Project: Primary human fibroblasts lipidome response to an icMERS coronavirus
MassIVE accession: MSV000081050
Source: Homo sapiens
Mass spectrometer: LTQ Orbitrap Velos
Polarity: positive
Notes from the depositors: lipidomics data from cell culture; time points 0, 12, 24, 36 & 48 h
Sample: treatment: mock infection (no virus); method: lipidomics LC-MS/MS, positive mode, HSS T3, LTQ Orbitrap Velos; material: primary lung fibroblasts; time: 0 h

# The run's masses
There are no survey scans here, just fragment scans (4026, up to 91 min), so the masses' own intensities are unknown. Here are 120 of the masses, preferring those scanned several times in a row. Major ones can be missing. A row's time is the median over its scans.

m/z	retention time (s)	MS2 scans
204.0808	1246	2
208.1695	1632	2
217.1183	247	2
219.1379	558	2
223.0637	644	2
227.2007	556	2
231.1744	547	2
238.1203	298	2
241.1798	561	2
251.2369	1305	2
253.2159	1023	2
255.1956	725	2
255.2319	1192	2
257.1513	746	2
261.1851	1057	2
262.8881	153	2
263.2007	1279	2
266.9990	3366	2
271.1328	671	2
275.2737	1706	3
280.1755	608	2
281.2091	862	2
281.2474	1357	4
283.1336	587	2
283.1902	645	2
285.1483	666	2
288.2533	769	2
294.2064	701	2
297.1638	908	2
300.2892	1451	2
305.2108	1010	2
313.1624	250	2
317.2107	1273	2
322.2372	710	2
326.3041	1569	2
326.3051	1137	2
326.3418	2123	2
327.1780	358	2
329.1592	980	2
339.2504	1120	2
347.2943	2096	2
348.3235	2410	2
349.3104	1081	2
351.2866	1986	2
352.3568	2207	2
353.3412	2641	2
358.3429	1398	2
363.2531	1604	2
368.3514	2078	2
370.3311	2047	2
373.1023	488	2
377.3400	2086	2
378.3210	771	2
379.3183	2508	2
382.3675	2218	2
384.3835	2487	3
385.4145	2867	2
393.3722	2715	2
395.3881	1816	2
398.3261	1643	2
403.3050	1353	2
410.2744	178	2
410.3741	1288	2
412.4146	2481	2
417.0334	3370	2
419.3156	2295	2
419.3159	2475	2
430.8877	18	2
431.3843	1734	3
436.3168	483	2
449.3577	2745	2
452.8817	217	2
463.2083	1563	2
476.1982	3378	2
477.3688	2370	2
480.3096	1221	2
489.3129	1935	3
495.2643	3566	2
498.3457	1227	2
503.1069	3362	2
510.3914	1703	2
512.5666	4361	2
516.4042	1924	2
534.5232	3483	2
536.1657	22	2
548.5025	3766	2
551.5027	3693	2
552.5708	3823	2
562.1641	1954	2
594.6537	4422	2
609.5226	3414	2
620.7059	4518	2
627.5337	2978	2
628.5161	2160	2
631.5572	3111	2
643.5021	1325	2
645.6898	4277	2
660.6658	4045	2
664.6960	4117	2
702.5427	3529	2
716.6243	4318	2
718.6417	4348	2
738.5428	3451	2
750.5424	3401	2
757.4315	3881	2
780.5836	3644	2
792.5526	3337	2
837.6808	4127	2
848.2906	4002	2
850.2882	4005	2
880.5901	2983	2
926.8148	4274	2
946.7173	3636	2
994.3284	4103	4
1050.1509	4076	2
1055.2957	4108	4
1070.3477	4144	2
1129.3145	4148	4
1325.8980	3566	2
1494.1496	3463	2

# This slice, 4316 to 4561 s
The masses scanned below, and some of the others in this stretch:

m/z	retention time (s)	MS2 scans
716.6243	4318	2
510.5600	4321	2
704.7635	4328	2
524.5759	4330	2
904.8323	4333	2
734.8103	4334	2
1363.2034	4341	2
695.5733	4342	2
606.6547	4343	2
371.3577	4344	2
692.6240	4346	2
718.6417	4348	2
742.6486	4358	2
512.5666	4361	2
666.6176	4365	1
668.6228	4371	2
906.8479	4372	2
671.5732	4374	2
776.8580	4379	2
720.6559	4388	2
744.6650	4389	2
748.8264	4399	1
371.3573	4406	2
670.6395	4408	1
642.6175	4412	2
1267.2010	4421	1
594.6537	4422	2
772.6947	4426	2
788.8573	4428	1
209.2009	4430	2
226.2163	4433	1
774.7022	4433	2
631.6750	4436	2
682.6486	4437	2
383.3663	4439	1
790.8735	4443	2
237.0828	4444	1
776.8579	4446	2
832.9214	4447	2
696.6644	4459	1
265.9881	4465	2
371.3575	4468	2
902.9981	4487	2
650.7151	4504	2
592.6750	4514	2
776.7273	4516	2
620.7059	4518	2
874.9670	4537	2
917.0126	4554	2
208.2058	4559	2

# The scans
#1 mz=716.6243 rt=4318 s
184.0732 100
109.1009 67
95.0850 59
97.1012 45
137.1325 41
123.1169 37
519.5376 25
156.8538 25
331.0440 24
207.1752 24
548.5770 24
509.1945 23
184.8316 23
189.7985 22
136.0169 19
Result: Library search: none. Formula: undetermined. Small ions: 137.1325 C10H17+, 123.1169 C9H15+, 109.1009 C8H13+, 97.1012 C7H13+, 95.0850 C7H11+.

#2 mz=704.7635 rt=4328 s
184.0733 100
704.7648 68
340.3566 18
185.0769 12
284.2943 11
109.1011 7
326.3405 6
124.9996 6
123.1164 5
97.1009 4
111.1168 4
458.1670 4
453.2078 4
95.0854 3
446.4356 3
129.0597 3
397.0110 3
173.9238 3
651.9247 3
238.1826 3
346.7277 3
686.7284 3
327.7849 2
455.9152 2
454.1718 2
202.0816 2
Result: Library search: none. Formula: undetermined. Small ions: 123.1164 C9H15+, 109.1011 C8H13+.

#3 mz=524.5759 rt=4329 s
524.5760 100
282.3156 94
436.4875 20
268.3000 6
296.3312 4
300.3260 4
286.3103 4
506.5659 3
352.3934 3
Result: Ion C35H74NO+, likely [M]+ of C35H74NO; structure open. Confidence 0.76.
Peak formulas, by exact mass:
  268.3000: C18H38N+
  282.3156: C19H40N+
  296.3312: C20H42N+
  300.3260: C19H42NO+
  436.4875: C30H62N+ loss of C5H12O
  524.5760: C35H74NO+ (precursor)

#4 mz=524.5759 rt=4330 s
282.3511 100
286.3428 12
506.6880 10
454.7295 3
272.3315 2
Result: Ion formula probably C35H74NO+.

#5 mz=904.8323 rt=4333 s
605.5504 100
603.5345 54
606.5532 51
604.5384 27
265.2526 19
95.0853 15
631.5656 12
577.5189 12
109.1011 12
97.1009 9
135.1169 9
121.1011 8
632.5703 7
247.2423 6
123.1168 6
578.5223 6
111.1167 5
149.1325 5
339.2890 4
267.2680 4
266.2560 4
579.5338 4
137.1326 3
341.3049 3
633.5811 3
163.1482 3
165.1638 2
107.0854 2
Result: triacylglycerol; TG 54:2; C57H106O6; [M+NH4]+. Only the total of carbons and double bonds is known.
Peak formulas, by exact mass:
  95.0853: C7H11+
  97.1009: C7H13+
  109.1011: C8H13+
  111.1167: C8H15+
  121.1011: C9H13+
  123.1168: C9H15+
  135.1169: C10H15+
  149.1325: C11H17+
  247.2423: C18H31+
  265.2526: C18H33O+
  577.5189: C37H69O4+
  603.5345: C39H71O4+
  605.5504: C39H73O4+
  631.5656: C41H75O4+

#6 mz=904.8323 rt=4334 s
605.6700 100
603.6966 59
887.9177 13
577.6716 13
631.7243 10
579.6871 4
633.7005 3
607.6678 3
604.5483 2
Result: Ion formula probably C57H110NO6+.

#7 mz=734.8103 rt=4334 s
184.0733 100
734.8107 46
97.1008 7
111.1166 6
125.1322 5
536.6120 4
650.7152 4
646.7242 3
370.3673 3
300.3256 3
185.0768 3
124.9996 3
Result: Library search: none. Formula: undetermined. Small ions: 111.1166 C8H15+, 97.1008 C7H13+.

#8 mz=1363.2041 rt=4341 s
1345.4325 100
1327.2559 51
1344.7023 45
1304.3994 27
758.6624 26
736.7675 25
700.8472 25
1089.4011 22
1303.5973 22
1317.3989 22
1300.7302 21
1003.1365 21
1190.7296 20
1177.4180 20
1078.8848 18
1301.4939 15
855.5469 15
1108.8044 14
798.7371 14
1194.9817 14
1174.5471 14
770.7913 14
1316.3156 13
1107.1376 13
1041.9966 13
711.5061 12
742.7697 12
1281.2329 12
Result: The ion is C94H156NO4+. This ion alone may not settle the call.

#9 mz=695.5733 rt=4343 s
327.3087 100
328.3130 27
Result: The ion is C47H76NaO2+. A better scan would help confirm this.

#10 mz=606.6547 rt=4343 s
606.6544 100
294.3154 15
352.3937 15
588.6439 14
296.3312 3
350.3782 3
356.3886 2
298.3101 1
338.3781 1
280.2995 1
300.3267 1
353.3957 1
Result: Ion formula probably C41H84NO+. Confidence 0.61.
Peak formulas, by exact mass:
  294.3154: C20H40N+
  296.3312: C20H42N+
  298.3101: C19H40NO+
  338.3781: C23H48N+
  350.3782: C24H48N+
  352.3937: C24H50N+
  356.3886: C23H50NO+
  588.6439: C41H82N+ loss of H2O
  606.6544: C41H84NO+ (precursor)
Ranked candidates for C41H83NO [M+H]+:
  CCCCCCCCC=CCCCCCCCC[N+](C)([O-])CCCCCCCCCCCCCCCCCCCCCC (in silico) 19%
  something else 81%

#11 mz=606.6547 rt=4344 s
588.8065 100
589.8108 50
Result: Reads as inorganic or metal-containing ion. A better scan would help confirm this. Confidence 0.78.

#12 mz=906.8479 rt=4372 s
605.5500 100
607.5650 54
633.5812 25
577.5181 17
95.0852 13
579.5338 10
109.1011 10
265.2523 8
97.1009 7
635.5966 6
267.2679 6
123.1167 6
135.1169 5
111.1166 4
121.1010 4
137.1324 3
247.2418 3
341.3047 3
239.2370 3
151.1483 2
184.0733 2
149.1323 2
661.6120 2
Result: Level 3: TG 54:1 | C57H108O6 | [M+NH4]+.
Peak formulas, by exact mass:
  95.0852: C7H11+
  97.1009: C7H13+
  109.1011: C8H13+
  111.1166: C8H15+
  123.1167: C9H15+
  135.1169: C10H15+
  265.2523: C18H33O+
  267.2679: C18H35O+
  577.5181: C37H69O4+
  579.5338: C37H71O4+
  605.5500: C39H73O4+
  607.5650: C39H75O4+
  633.5812: C41H77O4+
  635.5966: C41H79O4+

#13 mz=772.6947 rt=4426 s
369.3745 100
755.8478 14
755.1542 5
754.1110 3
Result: Ion formula probably C53H90NO2+. A better scan would help confirm this.

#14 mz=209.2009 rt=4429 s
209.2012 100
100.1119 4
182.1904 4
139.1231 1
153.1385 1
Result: Ion C13H25N2+, likely [M+H]+ of C13H24N2; structure open. Confidence 0.82.
Peak formulas, by exact mass:
  100.1119: C6H14N+
  139.1231: C8H15N2+ loss of C5H10
  153.1385: C9H17N2+ loss of C4H8
  182.1904: C12H24N+ loss of HCN
  209.2012: C13H25N2+ (precursor)

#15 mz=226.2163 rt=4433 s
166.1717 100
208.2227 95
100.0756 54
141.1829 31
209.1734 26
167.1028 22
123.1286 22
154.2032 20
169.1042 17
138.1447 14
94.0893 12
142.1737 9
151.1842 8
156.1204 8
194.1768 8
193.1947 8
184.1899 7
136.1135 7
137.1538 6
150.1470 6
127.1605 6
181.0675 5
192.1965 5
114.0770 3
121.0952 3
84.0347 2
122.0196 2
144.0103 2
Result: Ion formula probably C14H28NO+. Some main peaks are unassigned, so the spectrum may be mixed.

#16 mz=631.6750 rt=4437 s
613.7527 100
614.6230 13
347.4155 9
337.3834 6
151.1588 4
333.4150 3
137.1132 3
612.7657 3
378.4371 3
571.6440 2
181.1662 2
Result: The ion is C44H87O+. A better scan would help confirm this. Some main peaks are unassigned, so the spectrum may be mixed.

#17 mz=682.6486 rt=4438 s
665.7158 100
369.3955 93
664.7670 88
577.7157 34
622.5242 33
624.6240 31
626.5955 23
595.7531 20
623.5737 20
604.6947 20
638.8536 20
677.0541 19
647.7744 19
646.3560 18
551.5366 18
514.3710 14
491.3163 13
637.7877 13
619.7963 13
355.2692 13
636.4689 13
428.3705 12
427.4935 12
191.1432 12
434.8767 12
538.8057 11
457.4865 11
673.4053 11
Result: Ion formula probably C46H84NO2+. A better scan would help confirm this.

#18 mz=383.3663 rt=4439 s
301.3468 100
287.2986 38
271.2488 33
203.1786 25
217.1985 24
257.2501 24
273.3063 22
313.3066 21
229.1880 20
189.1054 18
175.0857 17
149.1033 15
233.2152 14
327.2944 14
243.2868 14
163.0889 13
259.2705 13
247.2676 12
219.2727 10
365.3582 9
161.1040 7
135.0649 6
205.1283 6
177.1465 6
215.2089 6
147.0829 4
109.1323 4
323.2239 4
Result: Ion formula probably C28H47+. A better scan would help confirm this. Some main peaks are unassigned, so the spectrum may be mixed.

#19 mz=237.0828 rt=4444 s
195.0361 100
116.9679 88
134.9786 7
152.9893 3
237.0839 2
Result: Reads as inorganic or metal-containing ion. Confidence 0.93.

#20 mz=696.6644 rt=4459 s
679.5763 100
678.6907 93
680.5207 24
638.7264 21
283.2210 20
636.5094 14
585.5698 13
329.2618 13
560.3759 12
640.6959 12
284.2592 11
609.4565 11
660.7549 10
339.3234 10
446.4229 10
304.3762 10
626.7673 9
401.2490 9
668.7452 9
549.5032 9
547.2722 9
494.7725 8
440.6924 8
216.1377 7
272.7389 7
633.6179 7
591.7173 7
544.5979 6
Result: Ion formula probably C47H86NO2+. A better scan would help confirm this.

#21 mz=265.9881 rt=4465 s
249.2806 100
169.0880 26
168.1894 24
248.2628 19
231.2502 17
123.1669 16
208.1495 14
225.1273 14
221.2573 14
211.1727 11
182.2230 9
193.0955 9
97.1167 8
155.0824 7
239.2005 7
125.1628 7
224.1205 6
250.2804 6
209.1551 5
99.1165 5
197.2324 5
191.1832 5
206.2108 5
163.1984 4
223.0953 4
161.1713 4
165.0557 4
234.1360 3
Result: Reads as inorganic or metal-containing ion. A better scan would help confirm this. Confidence 0.78.

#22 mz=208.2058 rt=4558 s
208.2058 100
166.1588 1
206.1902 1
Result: The ion is C14H26N+. Confidence 1.00.
Peak formulas, by exact mass:
  166.1588: C11H20N+ loss of C3H6
  208.2058: C14H26N+ (precursor)

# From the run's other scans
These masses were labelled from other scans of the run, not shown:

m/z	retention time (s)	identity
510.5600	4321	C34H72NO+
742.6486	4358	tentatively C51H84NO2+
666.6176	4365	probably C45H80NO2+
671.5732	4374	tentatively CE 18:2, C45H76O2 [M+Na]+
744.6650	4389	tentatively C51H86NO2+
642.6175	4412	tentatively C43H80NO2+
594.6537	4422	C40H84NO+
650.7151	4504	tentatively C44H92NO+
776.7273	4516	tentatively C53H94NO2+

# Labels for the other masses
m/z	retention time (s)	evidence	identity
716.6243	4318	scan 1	not assigned
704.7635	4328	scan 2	not assigned
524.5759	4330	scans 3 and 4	probably C35H74NO [M]+
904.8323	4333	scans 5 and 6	TG 54:2, C57H106O6 [M+NH4]+
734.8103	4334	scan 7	not assigned
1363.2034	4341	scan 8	probably C94H156NO4+
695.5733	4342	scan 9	probably C47H76NaO2+
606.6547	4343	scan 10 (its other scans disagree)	tentatively C41H84NO+
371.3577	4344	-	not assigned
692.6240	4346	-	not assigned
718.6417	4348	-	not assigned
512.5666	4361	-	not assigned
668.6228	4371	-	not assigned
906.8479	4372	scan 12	TG 54:1, C57H108O6 [M+NH4]+
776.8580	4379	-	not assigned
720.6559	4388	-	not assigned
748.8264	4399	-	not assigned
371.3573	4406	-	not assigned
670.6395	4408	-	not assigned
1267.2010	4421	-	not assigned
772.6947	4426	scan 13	tentatively C53H90NO2+
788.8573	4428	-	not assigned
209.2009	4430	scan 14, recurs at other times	probably C13H24N2 [M+H]+ (perhaps background, or a peak's tail)
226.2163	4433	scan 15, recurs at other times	tentatively C14H28NO+ (the spectrum may be mixed) (perhaps background, or a peak's tail)
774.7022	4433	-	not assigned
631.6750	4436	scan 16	probably C44H87O+ (the spectrum may be mixed)
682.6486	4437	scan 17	tentatively C46H84NO2+
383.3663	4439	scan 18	tentatively C28H47+ (the spectrum may be mixed)
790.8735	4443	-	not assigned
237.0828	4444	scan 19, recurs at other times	probably an inorganic or metal-containing ion (perhaps background, or a peak's tail)
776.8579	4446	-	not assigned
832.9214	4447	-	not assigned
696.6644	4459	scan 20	tentatively C47H86NO2+
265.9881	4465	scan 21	probably an inorganic or metal-containing ion
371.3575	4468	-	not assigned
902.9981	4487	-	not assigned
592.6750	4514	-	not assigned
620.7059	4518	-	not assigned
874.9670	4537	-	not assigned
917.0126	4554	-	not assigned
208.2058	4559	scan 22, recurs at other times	C14H26N+ (perhaps background, or a peak's tail)